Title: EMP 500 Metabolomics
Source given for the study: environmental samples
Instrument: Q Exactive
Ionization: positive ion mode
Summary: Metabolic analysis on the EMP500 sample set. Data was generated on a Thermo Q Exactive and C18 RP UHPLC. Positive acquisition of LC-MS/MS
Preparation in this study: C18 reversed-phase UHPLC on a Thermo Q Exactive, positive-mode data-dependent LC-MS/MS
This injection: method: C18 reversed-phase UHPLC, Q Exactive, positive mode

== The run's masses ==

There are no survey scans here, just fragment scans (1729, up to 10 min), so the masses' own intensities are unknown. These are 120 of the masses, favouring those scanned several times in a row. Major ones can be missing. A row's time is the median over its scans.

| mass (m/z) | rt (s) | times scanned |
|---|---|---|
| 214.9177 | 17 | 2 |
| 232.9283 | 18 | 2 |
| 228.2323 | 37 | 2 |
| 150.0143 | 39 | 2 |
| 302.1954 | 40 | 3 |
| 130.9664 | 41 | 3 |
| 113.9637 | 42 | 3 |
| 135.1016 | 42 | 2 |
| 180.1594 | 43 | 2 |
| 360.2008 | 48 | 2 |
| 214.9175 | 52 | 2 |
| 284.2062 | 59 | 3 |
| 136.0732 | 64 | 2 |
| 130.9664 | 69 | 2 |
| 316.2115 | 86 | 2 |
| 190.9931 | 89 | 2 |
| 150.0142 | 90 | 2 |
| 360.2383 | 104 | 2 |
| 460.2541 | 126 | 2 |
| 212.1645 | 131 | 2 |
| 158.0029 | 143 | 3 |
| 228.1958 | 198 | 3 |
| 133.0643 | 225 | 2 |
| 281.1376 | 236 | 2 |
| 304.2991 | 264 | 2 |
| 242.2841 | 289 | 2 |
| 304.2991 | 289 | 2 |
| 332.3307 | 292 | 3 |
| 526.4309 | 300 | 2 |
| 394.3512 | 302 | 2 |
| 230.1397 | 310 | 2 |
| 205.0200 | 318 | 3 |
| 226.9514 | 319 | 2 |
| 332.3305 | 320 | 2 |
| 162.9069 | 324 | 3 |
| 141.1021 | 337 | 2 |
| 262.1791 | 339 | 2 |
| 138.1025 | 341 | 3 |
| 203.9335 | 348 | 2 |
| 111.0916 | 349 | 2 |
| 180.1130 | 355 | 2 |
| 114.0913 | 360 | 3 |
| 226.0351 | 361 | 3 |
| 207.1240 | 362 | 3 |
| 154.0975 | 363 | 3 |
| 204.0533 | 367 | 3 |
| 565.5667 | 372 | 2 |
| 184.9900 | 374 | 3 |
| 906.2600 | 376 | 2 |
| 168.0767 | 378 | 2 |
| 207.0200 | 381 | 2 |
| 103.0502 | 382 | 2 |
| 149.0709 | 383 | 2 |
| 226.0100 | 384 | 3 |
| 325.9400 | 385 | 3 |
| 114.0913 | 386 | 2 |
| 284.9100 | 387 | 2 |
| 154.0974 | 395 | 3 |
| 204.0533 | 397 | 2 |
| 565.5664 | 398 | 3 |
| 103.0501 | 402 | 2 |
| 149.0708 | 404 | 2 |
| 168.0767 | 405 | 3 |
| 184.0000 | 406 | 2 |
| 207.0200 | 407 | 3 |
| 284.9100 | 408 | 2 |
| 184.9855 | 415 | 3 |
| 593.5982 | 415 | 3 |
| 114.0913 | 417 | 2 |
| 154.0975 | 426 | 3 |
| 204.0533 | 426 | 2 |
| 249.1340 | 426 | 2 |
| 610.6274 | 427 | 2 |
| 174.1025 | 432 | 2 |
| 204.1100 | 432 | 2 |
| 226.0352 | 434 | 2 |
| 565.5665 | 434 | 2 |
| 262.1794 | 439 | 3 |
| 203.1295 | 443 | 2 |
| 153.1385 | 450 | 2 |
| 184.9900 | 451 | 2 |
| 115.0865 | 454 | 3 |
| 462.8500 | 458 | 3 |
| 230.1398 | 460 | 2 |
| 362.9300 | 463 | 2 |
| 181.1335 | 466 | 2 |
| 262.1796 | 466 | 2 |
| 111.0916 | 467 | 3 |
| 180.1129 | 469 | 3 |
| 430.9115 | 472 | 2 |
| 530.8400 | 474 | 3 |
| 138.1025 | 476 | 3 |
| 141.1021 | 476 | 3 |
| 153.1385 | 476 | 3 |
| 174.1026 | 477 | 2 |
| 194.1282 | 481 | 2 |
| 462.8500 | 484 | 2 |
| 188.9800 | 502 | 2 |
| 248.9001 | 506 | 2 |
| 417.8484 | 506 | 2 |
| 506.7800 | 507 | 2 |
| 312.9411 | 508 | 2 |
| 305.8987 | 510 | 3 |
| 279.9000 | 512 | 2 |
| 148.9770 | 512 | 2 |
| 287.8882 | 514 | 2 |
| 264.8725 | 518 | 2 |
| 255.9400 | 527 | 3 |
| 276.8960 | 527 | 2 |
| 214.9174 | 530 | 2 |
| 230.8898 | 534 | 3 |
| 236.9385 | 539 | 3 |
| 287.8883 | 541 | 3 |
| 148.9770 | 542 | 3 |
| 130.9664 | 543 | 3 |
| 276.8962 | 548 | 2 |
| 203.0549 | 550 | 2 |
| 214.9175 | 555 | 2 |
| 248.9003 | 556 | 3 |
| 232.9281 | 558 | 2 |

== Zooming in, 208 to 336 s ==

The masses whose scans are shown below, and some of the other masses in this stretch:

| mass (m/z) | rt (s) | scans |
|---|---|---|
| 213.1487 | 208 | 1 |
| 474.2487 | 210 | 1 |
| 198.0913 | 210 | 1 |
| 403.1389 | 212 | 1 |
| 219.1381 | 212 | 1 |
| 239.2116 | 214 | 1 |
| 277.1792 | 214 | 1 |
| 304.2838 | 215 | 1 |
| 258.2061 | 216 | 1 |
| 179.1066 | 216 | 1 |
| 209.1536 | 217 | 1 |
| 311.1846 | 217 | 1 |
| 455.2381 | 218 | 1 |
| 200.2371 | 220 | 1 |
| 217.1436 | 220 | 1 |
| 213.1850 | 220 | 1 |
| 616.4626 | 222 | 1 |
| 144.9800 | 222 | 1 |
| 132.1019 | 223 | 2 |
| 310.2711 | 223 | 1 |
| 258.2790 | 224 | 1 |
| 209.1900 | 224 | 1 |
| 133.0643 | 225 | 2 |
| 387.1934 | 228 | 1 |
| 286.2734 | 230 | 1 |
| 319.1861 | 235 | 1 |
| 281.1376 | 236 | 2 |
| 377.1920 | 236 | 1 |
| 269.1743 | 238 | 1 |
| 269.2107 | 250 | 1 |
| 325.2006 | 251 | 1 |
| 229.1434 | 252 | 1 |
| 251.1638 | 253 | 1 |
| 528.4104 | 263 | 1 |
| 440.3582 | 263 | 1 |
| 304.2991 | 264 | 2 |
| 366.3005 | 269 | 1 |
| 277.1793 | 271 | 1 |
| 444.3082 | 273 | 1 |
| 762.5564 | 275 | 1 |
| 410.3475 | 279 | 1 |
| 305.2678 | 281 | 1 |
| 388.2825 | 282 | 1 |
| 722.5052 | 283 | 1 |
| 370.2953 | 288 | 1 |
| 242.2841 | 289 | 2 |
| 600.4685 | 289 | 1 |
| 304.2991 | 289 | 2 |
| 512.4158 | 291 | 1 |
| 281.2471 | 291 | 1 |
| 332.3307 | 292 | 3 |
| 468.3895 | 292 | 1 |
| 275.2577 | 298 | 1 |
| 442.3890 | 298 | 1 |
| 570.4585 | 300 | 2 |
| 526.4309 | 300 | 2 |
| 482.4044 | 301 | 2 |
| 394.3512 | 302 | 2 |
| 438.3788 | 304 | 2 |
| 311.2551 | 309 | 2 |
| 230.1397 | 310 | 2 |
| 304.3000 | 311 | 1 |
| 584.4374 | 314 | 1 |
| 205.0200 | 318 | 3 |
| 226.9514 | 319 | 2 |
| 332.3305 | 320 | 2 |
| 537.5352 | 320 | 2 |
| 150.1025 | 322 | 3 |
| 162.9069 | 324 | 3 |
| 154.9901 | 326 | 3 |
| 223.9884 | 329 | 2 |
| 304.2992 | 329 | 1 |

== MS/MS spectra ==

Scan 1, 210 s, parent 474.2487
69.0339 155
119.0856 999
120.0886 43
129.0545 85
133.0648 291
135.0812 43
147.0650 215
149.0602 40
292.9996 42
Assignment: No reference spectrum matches. Tentative formulas, best first: C26H36NO7+, score 0.58; C19H41NO10P+, score 0.08. Assuming C26H36NO7+: fragment formulas: 149.0602 C9H9O2+, 147.0650 C6H11O4+, 135.0812 C9H11O+, 133.0648 C9H9O+, 129.0545 C6H9O3+, 119.0856 C9H11+, 69.0339 C4H5O+.

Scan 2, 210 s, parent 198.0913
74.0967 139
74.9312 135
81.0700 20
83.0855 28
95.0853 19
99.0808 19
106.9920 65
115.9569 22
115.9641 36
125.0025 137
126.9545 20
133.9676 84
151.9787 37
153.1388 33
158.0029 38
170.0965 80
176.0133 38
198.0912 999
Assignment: Likely calcium adduct ion: CaC7H16N3O+. Confidence 0.53.

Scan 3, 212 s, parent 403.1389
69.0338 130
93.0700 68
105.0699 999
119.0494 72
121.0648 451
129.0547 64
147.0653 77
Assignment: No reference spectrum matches. Tentative formulas, best first: C21H23O8+, score 0.75. Top candidate: [M+H]+ of C21H22O8. Assuming C21H23O8+: peaks explained: 147.0653 C6H11O4+, 129.0547 C6H9O3+, 121.0648 C8H9O+, 119.0494 C8H7O+, 105.0699 C8H9+, 93.0700 C7H9+, 69.0338 C4H5O+.

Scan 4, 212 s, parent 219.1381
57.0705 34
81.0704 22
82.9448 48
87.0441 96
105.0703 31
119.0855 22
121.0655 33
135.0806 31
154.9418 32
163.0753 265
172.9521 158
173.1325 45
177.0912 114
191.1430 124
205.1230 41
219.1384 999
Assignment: Best ion formula, uncertain: C14H19O2+. Confidence 0.86.
Peak formulas, by exact mass:
57.0705: C4H9+
81.0704: C6H9+
87.0441: C4H7O2+
105.0703: C8H9+
119.0855: C9H11+
121.0655: C8H9O+ loss of C6H10O
135.0806: C9H11O+ loss of C5H8O
163.0753: C10H11O2+ loss of C4H8
173.1325: C13H17+ loss of CH2O2
177.0912: C11H13O2+ loss of C3H6
191.1430: C13H19O+ loss of CO
205.1230: C13H17O2+ loss of CH2
219.1384: C14H19O2+ precursor

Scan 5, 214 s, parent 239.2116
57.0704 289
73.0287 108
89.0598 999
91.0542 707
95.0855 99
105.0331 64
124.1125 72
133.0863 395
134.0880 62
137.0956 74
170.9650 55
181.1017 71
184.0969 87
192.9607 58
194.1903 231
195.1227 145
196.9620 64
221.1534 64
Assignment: Best ion formula, uncertain: C14H27N2O+. This scan alone may not settle the call. Much of the strong signal is not assigned to this ion.

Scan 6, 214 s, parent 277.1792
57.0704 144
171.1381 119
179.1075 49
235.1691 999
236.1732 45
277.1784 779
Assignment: [M+H]+ of C17H24O3; a weak lead is (2,6-ditert-butyl-4-formylphenyl) acetate, CC(=O)Oc1c(C(C)(C)C)cc(C=O)cc1C(C)(C)C or something close to it. Confidence 0.50.
Chance of each structure for C17H24O3 [M+H]+:
21% (2,6-ditert-butyl-4-formylphenyl) acetate, CC(=O)Oc1c(C(C)(C)C)cc(C=O)cc1C(C)(C)C
5% (2,4-ditert-butyl-6-formylphenyl) acetate, CC(=O)Oc1c(C=O)cc(C(C)(C)C)cc1C(C)(C)C
3% (3,6-ditert-butyl-2-formylphenyl) acetate, CC(=O)Oc1c(C(C)(C)C)ccc(C(C)(C)C)c1C=O
3% CC(=O)OC=C1C=C(C(C)(C)C)C(=O)C(C(C)(C)C)=C1
68% other
Peak formulas, by exact mass:
57.0704: C4H9+
171.1381: C10H19O2+
179.1075: C11H15O2+ loss of C6H10O
235.1691: C15H23O2+ loss of C2H2O
277.1784: C17H25O3+ precursor

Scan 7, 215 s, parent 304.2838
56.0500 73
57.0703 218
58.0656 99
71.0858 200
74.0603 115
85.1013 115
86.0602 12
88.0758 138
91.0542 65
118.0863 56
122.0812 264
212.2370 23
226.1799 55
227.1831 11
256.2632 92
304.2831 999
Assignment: Ion C17H38NO3+, likely [M+H]+ of C17H37NO3; structure open. Confidence 0.82.
Chance of each structure for C17H37NO3 [M+H]+:
49% N,N-bis(2-hydroxyethyl)tridecan-1-amine oxide, CCCCCCCCCCCCC[N+]([O-])(CCO)CCO
51% other
Peak formulas, by exact mass:
56.0500: C3H6N+
57.0703: C4H9+
58.0656: C3H8N+
71.0858: C5H11+
74.0603: C3H8NO+
85.1013: C6H13+
86.0602: C4H8NO+
88.0758: C4H10NO+
91.0542: C7H7+
118.0863: C5H12NO2+
122.0812: C4H12NO3+
212.2370: C14H30N+ loss of C3H8O3
256.2632: C16H34NO+ loss of CH4O2
304.2831: C17H38NO3+ precursor

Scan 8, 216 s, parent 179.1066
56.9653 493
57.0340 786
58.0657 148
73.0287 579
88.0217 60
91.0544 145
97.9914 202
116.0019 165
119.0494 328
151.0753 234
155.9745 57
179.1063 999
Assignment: Ion C11H15O2+, likely [M+H]+ of C11H14O2; structure open. Confidence 0.86.
Chance of each structure for C11H14O2 [M+H]+:
10% 1-(4-ethoxyphenyl)propan-1-one, CCOc1ccc(C(=O)CC)cc1
90% other
Peak formulas, by exact mass:
57.0340: C3H5O+
73.0287: C3H5O2+
91.0544: C7H7+ loss of C4H8O2
119.0494: C8H7O+ loss of C3H8O
151.0753: C9H11O2+ loss of C2H4
179.1063: C11H15O2+ precursor

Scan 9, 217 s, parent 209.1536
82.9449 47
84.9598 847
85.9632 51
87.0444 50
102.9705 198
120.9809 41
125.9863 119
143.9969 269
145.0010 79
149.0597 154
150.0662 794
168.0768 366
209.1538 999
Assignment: Composition C13H21O2+; not identified further. This scan alone may not settle the call. Much of the strong signal is not assigned to this ion.

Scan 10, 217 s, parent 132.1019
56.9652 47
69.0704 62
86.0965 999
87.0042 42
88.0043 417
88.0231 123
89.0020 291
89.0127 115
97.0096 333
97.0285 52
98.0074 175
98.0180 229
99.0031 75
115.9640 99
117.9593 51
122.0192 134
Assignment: Composition C6H14NO2+; not identified further. This scan alone may not settle the call. Much of the strong signal is not assigned to this ion.

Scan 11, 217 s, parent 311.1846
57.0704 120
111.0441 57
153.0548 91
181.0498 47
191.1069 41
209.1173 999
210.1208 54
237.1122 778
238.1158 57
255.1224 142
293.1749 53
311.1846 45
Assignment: Ion C17H27O5+, likely [M+H]+ of C17H26O5; structure open. Confidence 0.83.
Peak formulas, by exact mass:
57.0704: C4H9+
111.0441: C6H7O2+
153.0548: C8H9O3+
181.0498: C9H9O4+
191.1069: C12H15O2+
209.1173: C12H17O3+
237.1122: C13H17O4+ loss of C4H10O
255.1224: C13H19O5+ loss of C4H8
293.1749: C17H25O4+ loss of H2O
311.1846: C17H27O5+ precursor

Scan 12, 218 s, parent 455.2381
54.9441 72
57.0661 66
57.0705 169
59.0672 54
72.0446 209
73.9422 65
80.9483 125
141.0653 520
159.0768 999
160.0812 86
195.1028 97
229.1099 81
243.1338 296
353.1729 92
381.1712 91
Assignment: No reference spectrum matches. Tentative formulas, best first: C22H35N2O8+, score 0.23. By mass alone: 141.0653 C6H9N2O2+, 72.0446 C3H6NO+, 57.0705 C4H9+.

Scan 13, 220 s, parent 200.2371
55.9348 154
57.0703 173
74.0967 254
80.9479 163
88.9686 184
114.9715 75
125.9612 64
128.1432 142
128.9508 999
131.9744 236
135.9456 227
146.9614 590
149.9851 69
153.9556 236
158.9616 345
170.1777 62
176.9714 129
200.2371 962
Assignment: Best ion formula, uncertain: C13H30N+. Much of the strong signal is not assigned to this ion.

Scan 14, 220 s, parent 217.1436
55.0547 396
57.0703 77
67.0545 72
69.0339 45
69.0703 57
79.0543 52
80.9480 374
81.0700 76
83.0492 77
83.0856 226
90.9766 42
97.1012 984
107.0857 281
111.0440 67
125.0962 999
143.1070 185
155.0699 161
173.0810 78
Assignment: Tentatively the lipid MG 8:0;O (C11H22O5, [M+H-H2O]+). Confidence 0.76.
Peak formulas, by exact mass:
55.0547: C4H7+
57.0703: C4H9+
67.0545: C5H7+
69.0339: C4H5O+
69.0703: C5H9+
79.0543: C6H7+
81.0700: C6H9+
83.0492: C5H7O+
83.0856: C6H11+
97.1012: C7H13+
107.0857: C8H11+
111.0440: C6H7O2+
125.0962: C8H13O+ loss of C3H8O3
143.1070: C8H15O2+ loss of C3H6O2
155.0699: C8H11O3+
173.0810: C8H13O4+ loss of C3H8

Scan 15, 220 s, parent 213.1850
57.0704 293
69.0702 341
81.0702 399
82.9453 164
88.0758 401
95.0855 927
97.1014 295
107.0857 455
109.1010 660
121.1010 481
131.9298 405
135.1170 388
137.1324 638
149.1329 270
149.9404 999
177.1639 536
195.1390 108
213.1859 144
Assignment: Ion C13H25O2+, likely [M+H]+ of C13H24O2; structure open. Confidence 0.97.
Peak formulas, by exact mass:
57.0704: C4H9+
69.0702: C5H9+
81.0702: C6H9+
95.0855: C7H11+
97.1014: C7H13+
107.0857: C8H11+
109.1010: C8H13+
135.1170: C10H15+
137.1324: C10H17+ loss of C3H8O2
149.1329: C11H17+
177.1639: C13H21+ loss of 2 H2O
213.1859: C13H25O2+ precursor

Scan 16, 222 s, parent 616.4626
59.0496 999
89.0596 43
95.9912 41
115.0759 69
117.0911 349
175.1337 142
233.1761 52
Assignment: Likely PPG (10), CC(O)COC(C)COC(C)COC(C)COC(C)COC(C)COC(C)COC(C)COC(C)COC(C)CO (C30H62O11, [M+NH4]+). Confidence 0.80. Likely class: Organooxygen compounds.
Chance of each structure for C30H62O11 [M+NH4]+:
80% PPG (10), CC(O)COC(C)COC(C)COC(C)COC(C)COC(C)COC(C)COC(C)COC(C)COC(C)CO
6% CC(O)COC(C)COC(C)COC(C)COC(C)COCC(C)OCC(C)OCC(C)OCC(C)OCC(C)O
14% other
Peak formulas, by exact mass:
59.0496: C3H7O+
89.0596: C4H9O2+ (*COC(C)CO)
115.0759: C6H11O2+
117.0911: C6H13O2+
175.1337: C9H19O3+
233.1761: C12H25O4+

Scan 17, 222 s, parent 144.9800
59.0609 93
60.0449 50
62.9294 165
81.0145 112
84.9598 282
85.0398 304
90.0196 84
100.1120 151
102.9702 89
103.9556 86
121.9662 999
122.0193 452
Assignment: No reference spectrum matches. No confident formula. Precursor loses C2H4O2 to 84.9598.

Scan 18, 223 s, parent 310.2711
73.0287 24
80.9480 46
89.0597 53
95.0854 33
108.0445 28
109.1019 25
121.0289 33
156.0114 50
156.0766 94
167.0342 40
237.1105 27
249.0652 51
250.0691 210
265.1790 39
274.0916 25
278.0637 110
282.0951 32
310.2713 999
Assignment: Best ion formula, uncertain: C17H37NNaO2+. Another ion of the same compound would help confirm this.

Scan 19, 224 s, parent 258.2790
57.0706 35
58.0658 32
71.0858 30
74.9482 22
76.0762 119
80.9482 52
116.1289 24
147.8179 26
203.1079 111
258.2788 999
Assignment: Best ion formula, uncertain: C16H36NO+.

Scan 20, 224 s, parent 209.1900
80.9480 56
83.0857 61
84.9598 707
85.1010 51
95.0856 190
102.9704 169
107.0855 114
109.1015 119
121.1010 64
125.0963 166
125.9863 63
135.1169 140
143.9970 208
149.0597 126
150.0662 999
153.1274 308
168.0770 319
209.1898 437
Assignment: Composition C14H25O+; not identified further. Much of the strong signal is not assigned to this ion.

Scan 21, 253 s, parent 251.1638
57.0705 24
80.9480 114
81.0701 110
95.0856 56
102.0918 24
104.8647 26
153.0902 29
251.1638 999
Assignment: Ion C13H24NaO3+, likely [M+Na]+ of C13H24O3; structure open. Another ion of the same compound would help confirm this. Confidence 0.79.
Peak formulas, by exact mass:
57.0705: C4H9+
81.0701: C6H9+
95.0856: C7H11+
153.0902: C9H13O2+
251.1638: C13H24NaO3+ precursor

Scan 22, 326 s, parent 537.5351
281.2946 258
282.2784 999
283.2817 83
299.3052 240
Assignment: [M+H]+ of C34H68N2O2; a weak lead is N-[2-(hexadecanoylamino)ethyl]hexadecanamide, CCCCCCCCCCCCCCCC(=O)NCCNC(=O)CCCCCCCCCCCCCCC or something close to it. Confidence 0.68.
Peak formulas, by exact mass:
281.2946: C18H37N2+
282.2784: C18H36NO+
299.3052: C18H39N2O+

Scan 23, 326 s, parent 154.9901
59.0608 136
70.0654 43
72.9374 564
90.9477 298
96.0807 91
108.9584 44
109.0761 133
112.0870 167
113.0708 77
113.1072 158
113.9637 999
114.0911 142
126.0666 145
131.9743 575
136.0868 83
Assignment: Likely iron adduct ion: FeC4H7N2O+. Confidence 0.94.

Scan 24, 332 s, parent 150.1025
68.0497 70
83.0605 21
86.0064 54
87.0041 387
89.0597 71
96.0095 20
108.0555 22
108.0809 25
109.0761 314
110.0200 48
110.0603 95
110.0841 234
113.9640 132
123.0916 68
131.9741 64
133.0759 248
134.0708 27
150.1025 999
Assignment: Composition C8H12N3+; not identified further. Confidence 0.98.
Peak formulas, by exact mass:
68.0497: C4H6N+ loss of C4H6N2
83.0605: C4H7N2+ loss of C4H5N
108.0555: C5H6N3+ loss of C3H6
108.0809: C7H10N+ loss of CH2N2
109.0761: C6H9N2+ loss of C2H3N
123.0916: C7H11N2+ loss of HCN
133.0759: C8H9N2+ loss of NH3
134.0708: C7H8N3+ loss of CH4
150.1025: C8H12N3+ precursor

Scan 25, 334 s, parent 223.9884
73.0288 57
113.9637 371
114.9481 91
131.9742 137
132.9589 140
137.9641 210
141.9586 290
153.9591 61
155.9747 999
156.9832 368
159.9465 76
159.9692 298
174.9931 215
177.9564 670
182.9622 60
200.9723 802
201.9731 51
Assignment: Reads as inorganic or metal-containing ion. Confidence 0.80.

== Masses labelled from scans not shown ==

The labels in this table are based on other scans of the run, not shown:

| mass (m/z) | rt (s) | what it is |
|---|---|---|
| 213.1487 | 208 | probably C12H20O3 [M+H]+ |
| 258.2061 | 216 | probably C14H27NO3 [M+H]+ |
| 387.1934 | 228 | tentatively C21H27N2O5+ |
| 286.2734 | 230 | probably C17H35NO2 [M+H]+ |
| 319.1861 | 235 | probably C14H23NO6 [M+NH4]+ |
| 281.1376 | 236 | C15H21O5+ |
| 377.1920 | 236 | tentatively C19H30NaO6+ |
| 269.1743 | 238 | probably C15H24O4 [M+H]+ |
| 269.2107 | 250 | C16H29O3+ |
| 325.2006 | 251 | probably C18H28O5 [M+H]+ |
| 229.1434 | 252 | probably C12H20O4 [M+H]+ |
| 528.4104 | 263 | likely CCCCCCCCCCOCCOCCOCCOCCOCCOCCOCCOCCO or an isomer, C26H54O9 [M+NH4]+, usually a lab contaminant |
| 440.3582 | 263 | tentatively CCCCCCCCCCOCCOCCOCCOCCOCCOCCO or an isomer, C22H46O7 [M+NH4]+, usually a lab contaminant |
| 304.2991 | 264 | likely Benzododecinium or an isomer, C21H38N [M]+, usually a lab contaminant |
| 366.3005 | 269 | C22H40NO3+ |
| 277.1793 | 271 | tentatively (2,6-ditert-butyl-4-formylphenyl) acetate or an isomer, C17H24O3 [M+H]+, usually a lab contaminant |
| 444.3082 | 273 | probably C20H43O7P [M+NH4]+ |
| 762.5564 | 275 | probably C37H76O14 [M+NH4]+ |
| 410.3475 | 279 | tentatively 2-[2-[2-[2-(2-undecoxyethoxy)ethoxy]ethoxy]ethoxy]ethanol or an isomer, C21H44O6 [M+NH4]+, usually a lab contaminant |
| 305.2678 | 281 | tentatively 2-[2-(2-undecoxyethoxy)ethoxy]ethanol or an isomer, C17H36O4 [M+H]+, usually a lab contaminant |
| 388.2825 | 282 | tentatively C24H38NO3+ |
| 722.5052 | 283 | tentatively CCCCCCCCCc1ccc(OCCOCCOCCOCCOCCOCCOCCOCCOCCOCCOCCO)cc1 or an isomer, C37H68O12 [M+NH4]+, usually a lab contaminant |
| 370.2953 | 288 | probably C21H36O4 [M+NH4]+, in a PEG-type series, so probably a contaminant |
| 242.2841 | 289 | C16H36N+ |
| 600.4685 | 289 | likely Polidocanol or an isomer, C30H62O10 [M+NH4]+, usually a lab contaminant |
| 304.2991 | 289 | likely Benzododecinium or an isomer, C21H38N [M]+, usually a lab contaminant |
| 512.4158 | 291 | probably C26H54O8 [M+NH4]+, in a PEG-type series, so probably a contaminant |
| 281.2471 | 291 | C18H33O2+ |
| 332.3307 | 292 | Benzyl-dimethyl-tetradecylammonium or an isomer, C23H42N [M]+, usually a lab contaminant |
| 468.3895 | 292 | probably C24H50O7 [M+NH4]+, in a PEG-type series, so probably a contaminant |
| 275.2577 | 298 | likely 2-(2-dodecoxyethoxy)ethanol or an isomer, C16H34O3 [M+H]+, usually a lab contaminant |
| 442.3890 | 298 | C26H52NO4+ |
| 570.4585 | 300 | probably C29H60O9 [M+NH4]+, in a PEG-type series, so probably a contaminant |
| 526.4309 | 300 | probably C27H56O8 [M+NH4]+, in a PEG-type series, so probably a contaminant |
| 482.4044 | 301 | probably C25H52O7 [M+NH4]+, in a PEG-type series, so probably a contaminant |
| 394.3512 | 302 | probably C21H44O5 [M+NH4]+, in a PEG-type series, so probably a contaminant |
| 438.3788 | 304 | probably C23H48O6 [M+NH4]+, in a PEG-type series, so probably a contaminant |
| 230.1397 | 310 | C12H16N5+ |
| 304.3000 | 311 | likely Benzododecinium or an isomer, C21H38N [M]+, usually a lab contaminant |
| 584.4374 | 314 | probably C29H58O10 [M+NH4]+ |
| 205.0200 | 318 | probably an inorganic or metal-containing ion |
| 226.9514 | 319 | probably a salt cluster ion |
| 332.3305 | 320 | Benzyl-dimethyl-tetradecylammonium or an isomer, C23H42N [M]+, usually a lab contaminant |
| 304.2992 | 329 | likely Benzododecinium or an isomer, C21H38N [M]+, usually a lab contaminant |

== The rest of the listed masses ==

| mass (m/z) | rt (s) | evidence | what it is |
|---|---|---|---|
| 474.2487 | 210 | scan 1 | unassigned |
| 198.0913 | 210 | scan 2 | probably a calcium adduct ion |
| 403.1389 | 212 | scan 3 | unassigned |
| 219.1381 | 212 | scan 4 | tentatively C14H19O2+ |
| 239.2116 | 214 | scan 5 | tentatively C14H27N2O+ (the spectrum may be mixed) |
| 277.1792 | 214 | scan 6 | tentatively (2,6-ditert-butyl-4-formylphenyl) acetate or an isomer, C17H24O3 [M+H]+, usually a lab contaminant |
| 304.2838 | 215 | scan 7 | probably C17H37NO3 [M+H]+ |
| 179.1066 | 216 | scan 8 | probably C11H14O2 [M+H]+ |
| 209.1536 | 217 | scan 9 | probably C13H21O2+ (the spectrum may be mixed) |
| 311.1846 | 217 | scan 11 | probably C17H26O5 [M+H]+ |
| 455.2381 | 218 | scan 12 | unassigned |
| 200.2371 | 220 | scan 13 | tentatively C13H30N+ (the spectrum may be mixed) |
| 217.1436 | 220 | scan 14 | tentatively MG 8:0;O, C11H22O5 [M+H-H2O]+ |
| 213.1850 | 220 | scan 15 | probably C13H24O2 [M+H]+ |
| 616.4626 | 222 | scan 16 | likely PPG (10), C30H62O11 [M+NH4]+, usually a lab contaminant |
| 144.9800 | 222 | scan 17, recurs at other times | unassigned (perhaps background, or a peak's tail) |
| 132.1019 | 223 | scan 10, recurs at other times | probably C6H14NO2+ (the spectrum may be mixed) (perhaps background, or a peak's tail) |
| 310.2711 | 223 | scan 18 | tentatively C17H37NNaO2+ |
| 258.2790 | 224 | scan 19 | tentatively C16H36NO+ |
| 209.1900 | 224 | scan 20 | probably C14H25O+ (the spectrum may be mixed) |
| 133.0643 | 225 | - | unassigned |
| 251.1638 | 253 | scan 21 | probably C13H24O3 [M+Na]+ |
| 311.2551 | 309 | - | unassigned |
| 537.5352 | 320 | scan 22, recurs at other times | tentatively N-[2-(hexadecanoylamino)ethyl]hexadecanamide or an isomer, C34H68N2O2 [M+H]+, usually a lab contaminant (perhaps background, or a peak's tail) |
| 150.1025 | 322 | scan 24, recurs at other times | C8H12N3+ (perhaps background, or a peak's tail) |
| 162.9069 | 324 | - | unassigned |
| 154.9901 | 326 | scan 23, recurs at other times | probably an iron adduct ion (perhaps background, or a peak's tail) |
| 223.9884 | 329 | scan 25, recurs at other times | probably an inorganic or metal-containing ion (perhaps background, or a peak's tail) |